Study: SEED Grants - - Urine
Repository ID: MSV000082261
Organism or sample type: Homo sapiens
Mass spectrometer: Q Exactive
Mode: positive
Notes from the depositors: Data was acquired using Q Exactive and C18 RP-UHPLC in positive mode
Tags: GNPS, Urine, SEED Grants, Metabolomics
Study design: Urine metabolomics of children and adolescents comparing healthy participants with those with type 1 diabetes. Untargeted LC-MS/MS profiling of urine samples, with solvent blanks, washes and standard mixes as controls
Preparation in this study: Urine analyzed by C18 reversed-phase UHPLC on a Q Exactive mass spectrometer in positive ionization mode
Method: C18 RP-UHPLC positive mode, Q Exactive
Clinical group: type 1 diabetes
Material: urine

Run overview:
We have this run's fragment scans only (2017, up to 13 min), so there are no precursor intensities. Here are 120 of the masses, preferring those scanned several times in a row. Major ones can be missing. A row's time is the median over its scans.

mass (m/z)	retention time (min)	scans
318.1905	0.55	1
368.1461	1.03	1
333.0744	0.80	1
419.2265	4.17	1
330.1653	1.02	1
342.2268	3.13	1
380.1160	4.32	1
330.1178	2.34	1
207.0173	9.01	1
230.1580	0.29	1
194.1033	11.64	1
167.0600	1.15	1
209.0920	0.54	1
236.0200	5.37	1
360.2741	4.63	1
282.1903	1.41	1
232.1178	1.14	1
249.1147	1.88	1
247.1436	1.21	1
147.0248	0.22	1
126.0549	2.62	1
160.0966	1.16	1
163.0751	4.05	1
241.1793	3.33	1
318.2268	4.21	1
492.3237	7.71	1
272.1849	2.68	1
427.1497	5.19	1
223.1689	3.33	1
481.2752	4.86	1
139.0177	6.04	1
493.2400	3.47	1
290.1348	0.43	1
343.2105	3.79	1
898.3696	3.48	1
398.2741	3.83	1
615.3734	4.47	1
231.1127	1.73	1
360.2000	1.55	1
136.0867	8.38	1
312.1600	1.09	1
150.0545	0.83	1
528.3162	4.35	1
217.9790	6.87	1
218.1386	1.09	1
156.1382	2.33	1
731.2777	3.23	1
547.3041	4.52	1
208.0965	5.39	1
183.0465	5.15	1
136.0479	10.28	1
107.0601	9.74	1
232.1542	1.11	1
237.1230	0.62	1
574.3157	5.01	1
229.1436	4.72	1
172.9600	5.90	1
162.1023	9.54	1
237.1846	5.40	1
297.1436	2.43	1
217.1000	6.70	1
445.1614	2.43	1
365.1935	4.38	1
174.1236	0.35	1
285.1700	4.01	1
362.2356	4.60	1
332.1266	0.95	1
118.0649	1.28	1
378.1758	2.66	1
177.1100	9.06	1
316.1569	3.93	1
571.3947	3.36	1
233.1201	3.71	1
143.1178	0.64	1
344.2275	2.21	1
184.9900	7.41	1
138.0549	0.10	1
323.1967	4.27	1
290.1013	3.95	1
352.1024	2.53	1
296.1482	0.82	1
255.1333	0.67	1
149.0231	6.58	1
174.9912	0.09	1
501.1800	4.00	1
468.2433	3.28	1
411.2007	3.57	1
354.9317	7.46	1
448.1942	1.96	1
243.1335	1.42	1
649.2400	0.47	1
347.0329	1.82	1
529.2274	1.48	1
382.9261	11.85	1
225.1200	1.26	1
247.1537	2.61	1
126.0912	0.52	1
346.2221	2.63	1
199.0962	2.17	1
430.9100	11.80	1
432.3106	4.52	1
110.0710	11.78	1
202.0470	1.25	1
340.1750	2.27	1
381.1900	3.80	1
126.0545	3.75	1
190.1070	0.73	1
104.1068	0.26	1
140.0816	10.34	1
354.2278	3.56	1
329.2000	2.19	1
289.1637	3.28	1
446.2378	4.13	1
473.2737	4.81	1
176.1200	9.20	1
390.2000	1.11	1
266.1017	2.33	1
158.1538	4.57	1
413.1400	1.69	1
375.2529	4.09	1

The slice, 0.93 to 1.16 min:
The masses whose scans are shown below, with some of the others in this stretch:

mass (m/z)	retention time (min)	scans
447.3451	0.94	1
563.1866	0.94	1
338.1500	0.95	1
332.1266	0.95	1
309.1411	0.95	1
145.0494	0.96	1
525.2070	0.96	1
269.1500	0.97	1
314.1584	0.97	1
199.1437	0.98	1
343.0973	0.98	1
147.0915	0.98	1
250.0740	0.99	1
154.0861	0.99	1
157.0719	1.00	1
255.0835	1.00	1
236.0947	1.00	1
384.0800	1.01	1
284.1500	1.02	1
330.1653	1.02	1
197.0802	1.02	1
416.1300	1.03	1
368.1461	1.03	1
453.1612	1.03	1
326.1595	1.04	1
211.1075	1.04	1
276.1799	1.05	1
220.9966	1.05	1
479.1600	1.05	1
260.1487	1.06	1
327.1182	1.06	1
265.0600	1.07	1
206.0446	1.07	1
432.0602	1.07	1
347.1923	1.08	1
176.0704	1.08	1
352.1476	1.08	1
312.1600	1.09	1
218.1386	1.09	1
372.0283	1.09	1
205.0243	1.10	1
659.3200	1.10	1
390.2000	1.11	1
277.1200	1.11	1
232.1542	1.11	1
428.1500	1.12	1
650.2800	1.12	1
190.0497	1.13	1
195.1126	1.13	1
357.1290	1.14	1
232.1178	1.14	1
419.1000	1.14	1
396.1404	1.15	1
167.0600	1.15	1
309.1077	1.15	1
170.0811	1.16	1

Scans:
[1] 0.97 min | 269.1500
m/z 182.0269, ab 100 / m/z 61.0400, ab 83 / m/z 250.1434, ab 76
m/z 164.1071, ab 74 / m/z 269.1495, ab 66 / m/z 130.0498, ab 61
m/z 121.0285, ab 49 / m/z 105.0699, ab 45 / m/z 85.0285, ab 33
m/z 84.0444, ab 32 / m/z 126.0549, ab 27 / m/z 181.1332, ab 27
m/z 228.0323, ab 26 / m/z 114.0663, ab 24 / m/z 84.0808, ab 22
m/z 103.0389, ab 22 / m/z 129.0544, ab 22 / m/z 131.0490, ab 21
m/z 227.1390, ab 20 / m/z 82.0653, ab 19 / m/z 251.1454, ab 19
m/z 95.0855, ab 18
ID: C13H21N2O4+; most likely C13H20N2O4 as [M+H]+. No structure assigned. Estimated probability 0.76.
Annotated peaks:
  82.0653: C5H8N+
  84.0444: C4H6NO+
  84.0808: C5H10N+
  85.0285: C4H5O2+
  95.0855: C7H11+
  103.0389: C4H7O3+
  105.0699: C8H9+
  121.0285: C7H5O2+
  126.0549: C6H8NO2+
  129.0544: C6H9O3+
  130.0498: C5H8NO3+
  131.0490: C9H7O+
  164.1071: C10H14NO+
  181.1332: C10H17N2O+ (C3H4O3 lost)
  227.1390: C11H19N2O3+ (C2H2O lost)
  269.1495: C13H21N2O4+ precursor

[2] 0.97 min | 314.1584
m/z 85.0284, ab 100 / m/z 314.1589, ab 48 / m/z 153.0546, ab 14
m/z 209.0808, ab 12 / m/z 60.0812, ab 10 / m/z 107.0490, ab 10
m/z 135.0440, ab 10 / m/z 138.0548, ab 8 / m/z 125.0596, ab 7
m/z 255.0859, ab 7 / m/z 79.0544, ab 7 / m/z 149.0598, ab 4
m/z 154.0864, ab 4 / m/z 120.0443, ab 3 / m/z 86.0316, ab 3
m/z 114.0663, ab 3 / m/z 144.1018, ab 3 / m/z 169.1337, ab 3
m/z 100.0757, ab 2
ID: C15H24NO6+; most likely C15H23NO6 as [M+H]+. No structure assigned. Estimated probability 0.93. Likely class: Fatty Acyls.
Annotated peaks:
  60.0812: C3H10N+
  79.0544: C6H7+
  85.0284: C4H5O2+
  107.0490: C7H7O+
  125.0596: C7H9O2+
  135.0440: C8H7O2+
  138.0548: C7H8NO2+
  149.0598: C9H9O2+
  153.0546: C8H9O3+
  209.0808: C11H13O4+
  255.0859: C12H15O6+ (C3H9N lost)
  314.1589: C15H24NO6+ precursor

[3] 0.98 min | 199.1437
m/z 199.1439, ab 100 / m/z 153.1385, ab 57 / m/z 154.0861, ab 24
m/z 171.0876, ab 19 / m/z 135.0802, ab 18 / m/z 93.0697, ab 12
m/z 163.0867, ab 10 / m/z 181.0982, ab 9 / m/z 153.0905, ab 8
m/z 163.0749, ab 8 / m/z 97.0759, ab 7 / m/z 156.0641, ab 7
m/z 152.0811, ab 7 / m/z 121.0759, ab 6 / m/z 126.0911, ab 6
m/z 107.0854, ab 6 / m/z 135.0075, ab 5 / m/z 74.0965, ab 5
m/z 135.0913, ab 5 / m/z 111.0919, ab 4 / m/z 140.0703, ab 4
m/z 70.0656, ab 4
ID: Ion formula C10H19N2O2+; adduct and structure open. Estimated probability 0.94.
Annotated peaks:
  70.0656: C4H8N+
  74.0965: C4H12N+
  93.0697: C7H9+
  97.0759: C5H9N2+
  107.0854: C8H11+ (C2H8N2O2 lost)
  111.0919: C6H11N2+ (C4H8O2 lost)
  121.0759: C7H9N2+
  126.0911: C7H12NO+ (C3H7NO lost)
  135.0802: C9H11O+
  135.0913: C8H11N2+
  140.0703: C7H10NO2+ (C3H9N lost)
  153.0905: C9H13O2+ (CH6N2 lost)
  153.1385: C9H17N2+ (CH2O2 lost)
  154.0861: C8H12NO2+ (C2H7N lost)
  199.1439: C10H19N2O2+ precursor

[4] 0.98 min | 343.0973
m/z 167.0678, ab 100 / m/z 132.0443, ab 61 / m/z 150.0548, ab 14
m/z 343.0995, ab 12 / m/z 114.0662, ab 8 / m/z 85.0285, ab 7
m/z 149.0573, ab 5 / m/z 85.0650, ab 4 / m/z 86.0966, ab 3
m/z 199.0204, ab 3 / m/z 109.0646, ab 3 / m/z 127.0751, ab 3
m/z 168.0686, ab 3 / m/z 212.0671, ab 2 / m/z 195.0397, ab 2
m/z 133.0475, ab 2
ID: C13H20NaO9+; most likely C13H20O9 as [M+Na]+. No structure assigned. Estimated probability 0.78.
Annotated peaks:
  85.0285: C4H5O2+
  149.0573: C7H10NaO2+
  167.0678: C7H12NaO3+
  343.0995: C13H20NaO9+ precursor

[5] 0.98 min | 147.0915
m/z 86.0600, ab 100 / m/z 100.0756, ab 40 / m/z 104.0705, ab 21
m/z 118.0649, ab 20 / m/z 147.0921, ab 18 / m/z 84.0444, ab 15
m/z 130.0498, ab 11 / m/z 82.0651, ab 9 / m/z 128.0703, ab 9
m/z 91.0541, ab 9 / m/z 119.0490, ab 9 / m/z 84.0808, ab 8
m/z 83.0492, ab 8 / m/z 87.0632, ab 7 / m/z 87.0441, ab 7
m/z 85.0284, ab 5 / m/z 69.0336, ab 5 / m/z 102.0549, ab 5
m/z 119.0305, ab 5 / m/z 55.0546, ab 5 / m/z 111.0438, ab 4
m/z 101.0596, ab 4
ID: Best ion formula, uncertain: C9H11N2+. The call may need more than this one scan. Much of the strong signal is not assigned to this ion.

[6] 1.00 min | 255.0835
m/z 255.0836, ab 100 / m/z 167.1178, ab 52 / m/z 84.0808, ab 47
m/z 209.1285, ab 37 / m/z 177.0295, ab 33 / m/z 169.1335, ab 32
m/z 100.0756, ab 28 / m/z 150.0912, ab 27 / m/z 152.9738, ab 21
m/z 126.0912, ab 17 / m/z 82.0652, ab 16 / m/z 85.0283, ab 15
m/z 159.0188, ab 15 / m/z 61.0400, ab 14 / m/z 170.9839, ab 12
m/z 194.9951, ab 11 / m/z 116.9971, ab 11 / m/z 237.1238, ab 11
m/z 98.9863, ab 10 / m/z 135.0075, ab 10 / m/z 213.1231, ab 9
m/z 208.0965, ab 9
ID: Low-mass fragments fit 150.0912 C9H12NO+, 100.0756 C5H10NO+, 85.0283 C4H5O2+, 84.0808 C5H10N+, 82.0652 C5H8N+. Possible markers: 84.0808 (lysine or pipecolate immonium).

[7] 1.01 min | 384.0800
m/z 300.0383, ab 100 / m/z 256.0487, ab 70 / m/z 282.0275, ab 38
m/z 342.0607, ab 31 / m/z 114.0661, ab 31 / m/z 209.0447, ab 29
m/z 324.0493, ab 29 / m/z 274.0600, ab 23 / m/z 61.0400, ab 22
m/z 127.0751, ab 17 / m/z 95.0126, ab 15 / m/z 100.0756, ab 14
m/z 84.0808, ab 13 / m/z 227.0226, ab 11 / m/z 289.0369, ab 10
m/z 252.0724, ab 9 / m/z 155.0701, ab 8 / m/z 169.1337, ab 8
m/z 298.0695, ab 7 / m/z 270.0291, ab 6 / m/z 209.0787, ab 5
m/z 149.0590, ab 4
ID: Low-mass fragments fit 169.1337 C9H17N2O+, 155.0701 C8H11O3+, 114.0661 C4H8N3O+, 100.0756 C5H10NO+, 95.0126 C5H3O2+, 84.0808 C5H10N+.

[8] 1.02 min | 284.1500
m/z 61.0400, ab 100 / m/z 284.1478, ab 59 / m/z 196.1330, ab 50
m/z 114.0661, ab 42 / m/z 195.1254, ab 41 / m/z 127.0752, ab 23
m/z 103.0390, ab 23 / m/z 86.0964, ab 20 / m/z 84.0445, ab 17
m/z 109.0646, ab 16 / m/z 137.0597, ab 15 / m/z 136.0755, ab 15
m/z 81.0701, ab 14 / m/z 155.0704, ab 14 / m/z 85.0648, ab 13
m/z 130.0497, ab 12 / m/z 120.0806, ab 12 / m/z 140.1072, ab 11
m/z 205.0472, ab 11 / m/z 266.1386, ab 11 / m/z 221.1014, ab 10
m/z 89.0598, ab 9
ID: Mass differences fit H2O to 266.1386, C8H13NO5 to 81.0701. Low-mass fragments fit 155.0704 C8H11O3+, 140.1072 C8H14NO+, 130.0497 C5H8NO3+, 120.0806 C8H10N+, 114.0661 C4H8N3O+, 103.0390 C4H7O3+, 89.0598 C4H9O2+, 86.0964 C5H12N+, 85.0648 C5H9O+, 84.0445 C4H6NO+, 81.0701 C6H9+. Possible markers: 86.0964 (leucine or isoleucine immonium), 84.0445 (glutamate or glutamine fragment).

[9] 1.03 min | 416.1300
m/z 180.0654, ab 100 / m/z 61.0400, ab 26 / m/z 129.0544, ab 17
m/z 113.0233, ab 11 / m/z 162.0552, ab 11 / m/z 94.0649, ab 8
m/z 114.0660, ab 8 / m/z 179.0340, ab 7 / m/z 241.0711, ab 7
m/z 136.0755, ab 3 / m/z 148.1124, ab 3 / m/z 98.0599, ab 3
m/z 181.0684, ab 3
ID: Low-mass fragments fit 114.0660 C4H8N3O+, 113.0233 C5H5O3+, 94.0649 C6H8N+. Formula candidates: C16H22N3O10+, score 0.47.

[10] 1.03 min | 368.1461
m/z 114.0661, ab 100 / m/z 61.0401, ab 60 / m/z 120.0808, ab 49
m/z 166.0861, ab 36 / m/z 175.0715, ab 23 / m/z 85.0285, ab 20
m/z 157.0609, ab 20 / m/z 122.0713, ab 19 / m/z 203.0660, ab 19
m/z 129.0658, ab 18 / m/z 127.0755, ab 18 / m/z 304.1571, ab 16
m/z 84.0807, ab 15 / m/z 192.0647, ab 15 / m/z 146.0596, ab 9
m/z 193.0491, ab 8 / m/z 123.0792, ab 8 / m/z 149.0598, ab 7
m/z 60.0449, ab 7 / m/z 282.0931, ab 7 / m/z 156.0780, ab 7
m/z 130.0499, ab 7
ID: Tentatively Asp-Ser-Phe, NC(CC(=O)O)C(=O)NC(CO)C(=O)NC(Cc1ccccc1)C(=O)O or a related isomer (C16H21N3O7, [M+H]+). Estimated probability 0.52.
Chance of each structure for C16H21N3O7 [M+H]+:
  Asp-Ser-Phe, NC(CC(=O)O)C(=O)NC(CO)C(=O)NC(Cc1ccccc1)C(=O)O, p=0.07
  Ser-Asp-Phe, NC(CO)C(=O)NC(CC(=O)O)C(=O)NC(Cc1ccccc1)C(=O)O, p=0.05
  not listed, p=0.88
Annotated peaks:
  60.0449: C2H6NO+
  84.0807: C5H10N+
  85.0285: C4H5O2+
  114.0661: C4H8N3O+
  120.0808: C8H10N+
  122.0713: C6H8N3+
  127.0755: C7H11O2+
  129.0658: C5H9N2O2+
  130.0499: C5H8NO3+
  146.0596: C9H8NO+
  149.0598: C9H9O2+
  157.0609: C6H9N2O3+
  166.0861: C9H12NO2+
  175.0715: C6H11N2O4+
  192.0647: C10H10NO3+
  193.0491: C10H9O4+
  203.0660: C7H11N2O5+

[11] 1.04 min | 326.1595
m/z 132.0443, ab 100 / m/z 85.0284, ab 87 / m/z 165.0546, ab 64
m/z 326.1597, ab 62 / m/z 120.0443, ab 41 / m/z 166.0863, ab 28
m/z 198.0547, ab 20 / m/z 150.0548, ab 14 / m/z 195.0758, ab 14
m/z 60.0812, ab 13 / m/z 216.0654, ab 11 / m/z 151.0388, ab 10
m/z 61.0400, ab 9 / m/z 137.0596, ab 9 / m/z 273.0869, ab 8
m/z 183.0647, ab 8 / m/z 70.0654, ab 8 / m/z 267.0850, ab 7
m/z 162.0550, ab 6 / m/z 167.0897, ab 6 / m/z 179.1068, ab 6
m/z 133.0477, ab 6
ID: C16H24NO6+; most likely C16H23NO6 as [M+H]+. No structure assigned. Estimated probability 0.74.
Annotated peaks:
  60.0812: C3H10N+
  70.0654: C4H8N+
  85.0284: C4H5O2+
  120.0443: C7H6NO+
  132.0443: C8H6NO+
  137.0596: C8H9O2+
  150.0548: C8H8NO2+
  151.0388: C8H7O3+
  162.0550: C9H8NO2+
  165.0546: C9H9O3+
  166.0863: C9H12NO2+
  179.1068: C11H15O2+
  183.0647: C9H11O4+
  267.0850: C13H15O6+ (C3H9N lost)
  326.1597: C16H24NO6+ precursor

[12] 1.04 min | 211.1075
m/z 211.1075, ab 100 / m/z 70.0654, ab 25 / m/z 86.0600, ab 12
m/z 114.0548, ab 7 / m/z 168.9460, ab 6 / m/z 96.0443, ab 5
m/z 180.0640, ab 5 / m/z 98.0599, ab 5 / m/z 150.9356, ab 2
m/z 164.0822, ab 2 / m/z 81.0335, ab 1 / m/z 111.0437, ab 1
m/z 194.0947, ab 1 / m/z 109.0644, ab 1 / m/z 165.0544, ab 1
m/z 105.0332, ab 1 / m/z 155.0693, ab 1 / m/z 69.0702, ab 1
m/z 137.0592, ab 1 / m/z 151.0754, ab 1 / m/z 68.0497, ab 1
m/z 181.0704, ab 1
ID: Tentatively Cyclic-Pro-hyp, O=C1C2CC(O)CN2C(=O)C2CCCN12 or a related isomer (C10H14N2O3, [M+H]+). Estimated probability 0.59.
Annotated peaks:
  70.0654: C4H8N+
  81.0335: C5H5O+
  86.0600: C4H8NO+
  96.0443: C5H6NO+
  98.0599: C5H8NO+
  111.0437: C6H7O2+
  114.0548: C5H8NO2+ (C5H7NO lost)
  211.1075: C10H15N2O3+ precursor

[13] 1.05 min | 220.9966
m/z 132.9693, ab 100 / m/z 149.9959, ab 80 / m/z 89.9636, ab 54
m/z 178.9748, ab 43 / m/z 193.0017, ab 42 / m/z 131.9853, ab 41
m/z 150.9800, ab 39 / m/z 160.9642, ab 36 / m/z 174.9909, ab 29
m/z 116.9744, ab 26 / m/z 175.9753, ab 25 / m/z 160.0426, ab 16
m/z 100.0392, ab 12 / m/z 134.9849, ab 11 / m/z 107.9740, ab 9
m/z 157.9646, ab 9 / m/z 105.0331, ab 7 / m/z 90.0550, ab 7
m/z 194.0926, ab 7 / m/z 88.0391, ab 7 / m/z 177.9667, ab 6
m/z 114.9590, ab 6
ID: Likely inorganic or metal-containing ion. Estimated probability 0.80.

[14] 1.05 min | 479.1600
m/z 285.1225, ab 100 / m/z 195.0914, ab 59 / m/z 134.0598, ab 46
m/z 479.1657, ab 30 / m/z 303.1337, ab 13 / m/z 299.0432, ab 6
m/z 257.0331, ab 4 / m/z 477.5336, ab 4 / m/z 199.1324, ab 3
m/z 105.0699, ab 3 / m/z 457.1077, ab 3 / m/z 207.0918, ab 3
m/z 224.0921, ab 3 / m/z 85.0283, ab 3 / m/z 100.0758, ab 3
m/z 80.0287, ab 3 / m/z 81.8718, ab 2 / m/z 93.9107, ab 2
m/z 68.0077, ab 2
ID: Formula candidates: C29H23N2O5+, score 0.25.

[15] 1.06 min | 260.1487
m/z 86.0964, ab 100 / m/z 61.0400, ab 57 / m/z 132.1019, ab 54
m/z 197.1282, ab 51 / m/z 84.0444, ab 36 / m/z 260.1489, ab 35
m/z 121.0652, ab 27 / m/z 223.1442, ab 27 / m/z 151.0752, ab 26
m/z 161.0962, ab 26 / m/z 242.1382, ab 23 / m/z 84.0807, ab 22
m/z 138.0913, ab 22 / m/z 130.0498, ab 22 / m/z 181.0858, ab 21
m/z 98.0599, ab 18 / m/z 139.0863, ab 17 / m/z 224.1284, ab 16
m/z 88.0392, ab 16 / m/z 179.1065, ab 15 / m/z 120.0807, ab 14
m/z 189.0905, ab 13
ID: C12H22NO5+; most likely C12H21NO5 as [M+H]+. No structure assigned. Estimated probability 0.82. Likely class: Carboxylic acids and derivatives.
Annotated peaks:
  84.0444: C4H6NO+
  84.0807: C5H10N+
  86.0964: C5H12N+
  88.0392: C3H6NO2+
  98.0599: C5H8NO+
  120.0807: C8H10N+
  121.0652: C8H9O+
  130.0498: C5H8NO3+
  132.1019: C6H14NO2+
  138.0913: C8H12NO+
  151.0752: C9H11O2+
  161.0962: C11H13O+
  179.1065: C11H15O2+
  181.0858: C10H13O3+
  189.0905: C12H13O2+
  224.1284: C12H18NO3+ (2 H2O lost)
  242.1382: C12H20NO4+ (H2O lost)
  260.1489: C12H22NO5+ precursor

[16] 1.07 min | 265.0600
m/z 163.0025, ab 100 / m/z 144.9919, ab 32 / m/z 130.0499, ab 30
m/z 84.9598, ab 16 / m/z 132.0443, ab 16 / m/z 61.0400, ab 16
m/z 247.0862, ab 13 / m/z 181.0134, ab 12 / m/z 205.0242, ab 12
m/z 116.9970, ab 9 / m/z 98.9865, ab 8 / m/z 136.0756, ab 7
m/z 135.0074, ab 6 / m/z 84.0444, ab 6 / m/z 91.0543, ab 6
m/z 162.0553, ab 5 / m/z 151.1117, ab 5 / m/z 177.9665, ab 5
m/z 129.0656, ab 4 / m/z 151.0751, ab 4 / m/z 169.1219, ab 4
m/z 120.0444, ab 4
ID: Low-mass fragments fit 130.0499 C5H8NO3+, 91.0543 C7H7+, 84.0444 C4H6NO+.

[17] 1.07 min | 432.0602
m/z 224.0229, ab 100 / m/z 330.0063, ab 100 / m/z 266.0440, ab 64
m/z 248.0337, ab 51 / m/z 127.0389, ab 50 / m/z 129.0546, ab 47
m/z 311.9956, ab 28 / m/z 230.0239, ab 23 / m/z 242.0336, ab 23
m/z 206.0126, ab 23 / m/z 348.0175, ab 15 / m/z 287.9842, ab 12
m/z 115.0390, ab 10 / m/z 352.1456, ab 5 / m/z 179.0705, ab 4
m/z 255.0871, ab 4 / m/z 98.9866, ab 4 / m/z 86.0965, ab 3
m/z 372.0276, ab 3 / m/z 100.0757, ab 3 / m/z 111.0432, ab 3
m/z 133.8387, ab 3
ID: Low-mass fragments fit 129.0546 C6H9O3+, 127.0389 C6H7O3+, 115.0390 C5H7O3+.

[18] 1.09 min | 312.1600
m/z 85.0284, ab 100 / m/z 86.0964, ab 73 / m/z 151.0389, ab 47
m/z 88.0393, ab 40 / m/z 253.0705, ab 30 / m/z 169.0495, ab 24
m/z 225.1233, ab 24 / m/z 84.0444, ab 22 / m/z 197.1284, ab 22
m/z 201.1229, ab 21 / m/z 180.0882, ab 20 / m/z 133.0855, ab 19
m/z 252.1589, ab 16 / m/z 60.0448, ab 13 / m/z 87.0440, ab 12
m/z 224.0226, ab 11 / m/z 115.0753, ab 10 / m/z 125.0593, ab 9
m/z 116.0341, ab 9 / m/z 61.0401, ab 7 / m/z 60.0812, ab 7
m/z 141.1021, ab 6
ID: Low-mass fragments fit 141.1021 C7H13N2O+, 116.0341 C4H6NO3+, 115.0753 C6H11O2+, 88.0393 C3H6NO2+, 87.0440 C4H7O2+, 86.0964 C5H12N+, 85.0284 C4H5O2+, 84.0444 C4H6NO+, 60.0812 C3H10N+, 60.0448 C2H6NO+. Possible markers: 86.0964 (leucine or isoleucine immonium), 85.0284 (the acylcarnitine marker), 84.0444 (glutamate or glutamine fragment). Formula candidates: C19H22NO3+, score 0.09.

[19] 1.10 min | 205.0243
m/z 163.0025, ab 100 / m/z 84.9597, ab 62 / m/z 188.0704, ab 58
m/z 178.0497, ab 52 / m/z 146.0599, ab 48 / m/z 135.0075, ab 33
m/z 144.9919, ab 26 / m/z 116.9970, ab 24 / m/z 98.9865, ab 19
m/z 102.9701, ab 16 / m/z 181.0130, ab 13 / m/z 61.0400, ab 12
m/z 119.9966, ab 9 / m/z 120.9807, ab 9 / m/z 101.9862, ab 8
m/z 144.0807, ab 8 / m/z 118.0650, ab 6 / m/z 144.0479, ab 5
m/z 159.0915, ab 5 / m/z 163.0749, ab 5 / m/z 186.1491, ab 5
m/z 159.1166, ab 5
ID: Likely calcium adduct ion: CaC3H9N4O4+. Estimated probability 0.65.

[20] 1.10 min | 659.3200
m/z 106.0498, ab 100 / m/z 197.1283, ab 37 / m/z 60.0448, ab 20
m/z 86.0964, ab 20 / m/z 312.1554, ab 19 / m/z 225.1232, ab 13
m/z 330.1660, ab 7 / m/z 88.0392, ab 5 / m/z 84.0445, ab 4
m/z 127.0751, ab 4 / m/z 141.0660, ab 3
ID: Best ion formula, uncertain: C28H47N6O12+. Estimated probability 0.89.
Chance of each structure for C14H23N3O6 [2M+H]+:
  CC(C)CC(NC(=O)C1CCC(=O)N1)C(=O)NC(CO)C(=O)O (in silico), p=0.20
  not listed, p=0.80
Annotated peaks:
  60.0448: C2H6NO+
  84.0445: C4H6NO+
  86.0964: C5H12N+
  88.0392: C3H6NO2+
  106.0498: C3H8NO3+
  197.1283: C10H17N2O2+
  225.1232: C11H17N2O3+
  312.1554: C14H22N3O5+
  330.1660: C14H24N3O6+

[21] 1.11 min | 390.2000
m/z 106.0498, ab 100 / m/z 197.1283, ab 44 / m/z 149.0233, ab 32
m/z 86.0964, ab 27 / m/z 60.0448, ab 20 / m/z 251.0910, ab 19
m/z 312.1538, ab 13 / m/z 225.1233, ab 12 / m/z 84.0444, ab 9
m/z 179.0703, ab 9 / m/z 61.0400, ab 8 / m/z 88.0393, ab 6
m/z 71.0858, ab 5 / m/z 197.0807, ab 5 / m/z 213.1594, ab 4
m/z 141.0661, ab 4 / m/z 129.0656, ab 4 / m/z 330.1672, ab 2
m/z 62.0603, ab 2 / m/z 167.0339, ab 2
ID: Mass differences fit C6H6 to 312.1538. Low-mass fragments fit 106.0498 C3H8NO3+, 88.0393 C3H6NO2+, 86.0964 C5H12N+, 84.0444 C4H6NO+, 60.0448 C2H6NO+. Possible markers: 86.0964 (leucine or isoleucine immonium).

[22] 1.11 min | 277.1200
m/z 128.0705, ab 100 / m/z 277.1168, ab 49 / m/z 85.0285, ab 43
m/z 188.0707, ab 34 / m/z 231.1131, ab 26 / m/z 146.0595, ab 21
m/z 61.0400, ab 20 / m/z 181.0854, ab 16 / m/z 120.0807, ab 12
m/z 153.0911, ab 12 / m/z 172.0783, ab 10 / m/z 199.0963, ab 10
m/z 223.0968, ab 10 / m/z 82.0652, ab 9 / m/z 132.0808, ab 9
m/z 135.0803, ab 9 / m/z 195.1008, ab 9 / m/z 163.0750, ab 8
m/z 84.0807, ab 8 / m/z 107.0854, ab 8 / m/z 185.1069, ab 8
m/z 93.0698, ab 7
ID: Best ion formula, uncertain: C14H17N2O4+. Estimated probability 0.76.
Annotated peaks:
  82.0652: C5H8N+
  84.0807: C5H10N+
  85.0285: C4H5O2+
  93.0698: C7H9+
  107.0854: C8H11+
  120.0807: C8H10N+
  128.0705: C6H10NO2+
  132.0808: C9H10N+
  135.0803: C9H11O+
  146.0595: C9H8NO+
  153.0911: C9H13O2+
  163.0750: C10H11O2+
  181.0854: C10H13O3+ (C4H4N2O lost)
  185.1069: C12H13N2+ (C2H4O4 lost)
  188.0707: C11H10NO2+ (C3H7NO2 lost)
  195.1008: C11H15O3+ (C3H2N2O lost)
  199.0963: C10H15O4+ (C4H2N2 lost)
  223.0968: C12H15O4+ (C2H2N2 lost)
  231.1131: C13H15N2O2+ (CH2O2 lost)
  277.1168: C14H17N2O4+ precursor

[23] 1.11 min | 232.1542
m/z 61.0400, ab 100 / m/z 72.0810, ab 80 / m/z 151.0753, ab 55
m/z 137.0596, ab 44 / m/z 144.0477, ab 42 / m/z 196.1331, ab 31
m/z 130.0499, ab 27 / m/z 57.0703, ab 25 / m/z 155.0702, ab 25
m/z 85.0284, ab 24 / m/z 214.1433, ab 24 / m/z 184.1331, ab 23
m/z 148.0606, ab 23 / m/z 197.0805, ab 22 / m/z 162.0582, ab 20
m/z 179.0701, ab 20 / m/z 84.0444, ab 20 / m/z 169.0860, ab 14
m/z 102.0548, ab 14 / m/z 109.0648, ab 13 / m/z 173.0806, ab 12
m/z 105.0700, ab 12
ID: Ion formula C11H22NO4+; adduct and structure open. Estimated probability 0.90.
Annotated peaks:
  57.0703: C4H9+
  72.0810: C4H10N+
  84.0444: C4H6NO+
  85.0284: C4H5O2+
  102.0548: C4H8NO2+
  105.0700: C8H9+
  109.0648: C7H9O+
  130.0499: C5H8NO3+
  137.0596: C8H9O2+
  148.0606: C5H10NO4+ (C6H12 lost)
  151.0753: C9H11O2+
  155.0702: C8H11O3+
  169.0860: C9H13O3+
  173.0806: C8H13O4+ (C3H9N lost)
  184.1331: C10H18NO2+ (CH4O2 lost)
  196.1331: C11H18NO2+ (2 H2O lost)
  214.1433: C11H20NO3+ (H2O lost)

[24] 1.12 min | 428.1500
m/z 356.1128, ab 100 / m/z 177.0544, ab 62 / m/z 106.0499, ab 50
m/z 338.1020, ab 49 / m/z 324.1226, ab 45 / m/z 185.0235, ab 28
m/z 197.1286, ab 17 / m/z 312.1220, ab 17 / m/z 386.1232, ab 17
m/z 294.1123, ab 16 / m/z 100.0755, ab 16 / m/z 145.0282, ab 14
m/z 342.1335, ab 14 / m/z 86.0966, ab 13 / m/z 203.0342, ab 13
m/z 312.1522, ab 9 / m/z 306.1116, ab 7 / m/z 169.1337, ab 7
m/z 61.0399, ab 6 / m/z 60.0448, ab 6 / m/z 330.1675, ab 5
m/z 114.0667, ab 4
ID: Low-mass fragments fit 169.1337 C9H17N2O+, 106.0499 C3H8NO3+, 86.0966 C5H12N+, 60.0448 C2H6NO+.

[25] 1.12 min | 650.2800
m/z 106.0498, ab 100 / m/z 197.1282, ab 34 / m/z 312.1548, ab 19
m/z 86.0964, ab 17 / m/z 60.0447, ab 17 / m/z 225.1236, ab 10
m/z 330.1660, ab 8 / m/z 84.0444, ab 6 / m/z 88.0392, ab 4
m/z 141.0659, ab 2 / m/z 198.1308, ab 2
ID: Low-mass fragments fit 106.0498 C3H8NO3+, 86.0964 C5H12N+, 84.0444 C4H6NO+, 60.0447 C2H6NO+. Possible markers: 86.0964 (leucine or isoleucine immonium).

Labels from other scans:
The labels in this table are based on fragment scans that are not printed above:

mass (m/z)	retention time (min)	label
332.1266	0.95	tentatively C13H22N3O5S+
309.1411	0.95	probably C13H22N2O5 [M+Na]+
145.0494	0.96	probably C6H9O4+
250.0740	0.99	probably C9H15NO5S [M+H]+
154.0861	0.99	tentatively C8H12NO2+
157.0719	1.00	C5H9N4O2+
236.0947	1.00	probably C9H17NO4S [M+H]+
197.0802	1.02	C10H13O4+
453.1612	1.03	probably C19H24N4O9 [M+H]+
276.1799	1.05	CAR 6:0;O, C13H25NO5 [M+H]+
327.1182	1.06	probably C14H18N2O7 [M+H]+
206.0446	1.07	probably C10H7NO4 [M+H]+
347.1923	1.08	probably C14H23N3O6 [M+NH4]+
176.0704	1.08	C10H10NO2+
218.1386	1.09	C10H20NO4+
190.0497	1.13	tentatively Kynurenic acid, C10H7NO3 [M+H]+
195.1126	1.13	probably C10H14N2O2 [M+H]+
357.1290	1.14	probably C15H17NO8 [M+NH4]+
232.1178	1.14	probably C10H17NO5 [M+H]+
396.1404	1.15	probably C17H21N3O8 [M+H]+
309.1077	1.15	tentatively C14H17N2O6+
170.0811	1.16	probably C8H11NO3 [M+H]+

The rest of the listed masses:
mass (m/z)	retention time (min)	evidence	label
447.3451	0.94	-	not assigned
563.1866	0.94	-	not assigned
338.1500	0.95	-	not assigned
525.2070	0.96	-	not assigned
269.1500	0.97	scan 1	probably C13H20N2O4 [M+H]+
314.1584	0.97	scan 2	probably C15H23NO6 [M+H]+
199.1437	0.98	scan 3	C10H19N2O2+
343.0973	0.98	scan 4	probably C13H20O9 [M+Na]+
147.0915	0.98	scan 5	tentatively C9H11N2+ (the spectrum may be mixed)
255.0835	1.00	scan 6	not assigned
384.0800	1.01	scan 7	not assigned
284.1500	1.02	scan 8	not assigned
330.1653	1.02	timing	probably [M+H]+ of the molecule that gives 347.1923 (C14H23N3O6)
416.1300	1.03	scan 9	not assigned
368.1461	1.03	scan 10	tentatively Asp-Ser-Phe or an isomer, C16H21N3O7 [M+H]+
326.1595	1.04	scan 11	probably C16H23NO6 [M+H]+
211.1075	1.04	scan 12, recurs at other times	tentatively Cyclic-Pro-hyp or an isomer, C10H14N2O3 [M+H]+ (perhaps background, or a peak's tail)
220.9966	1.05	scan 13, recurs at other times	probably an inorganic or metal-containing ion (perhaps background, or a peak's tail)
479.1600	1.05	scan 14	not assigned
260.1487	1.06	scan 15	probably C12H21NO5 [M+H]+
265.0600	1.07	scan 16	not assigned
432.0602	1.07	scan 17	not assigned
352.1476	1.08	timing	probably [M+Na]+ of the molecule that gives 347.1923 (C14H23N3O6)
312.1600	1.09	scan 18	not assigned
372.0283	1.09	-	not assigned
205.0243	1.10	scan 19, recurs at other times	probably a calcium adduct ion (perhaps background, or a peak's tail)
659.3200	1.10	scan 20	tentatively C28H47N6O12+
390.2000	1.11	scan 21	not assigned
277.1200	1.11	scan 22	tentatively C14H17N2O4+
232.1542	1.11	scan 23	C11H22NO4+
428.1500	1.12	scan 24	not assigned
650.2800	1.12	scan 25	not assigned
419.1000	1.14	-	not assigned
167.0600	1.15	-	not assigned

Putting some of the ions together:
- At 1.08 min, 3 masses probably come from one molecule, C14H23N3O6: 347.1923 [M+NH4]+, 330.1653 [M+H]+ and 352.1476 [M+Na]+.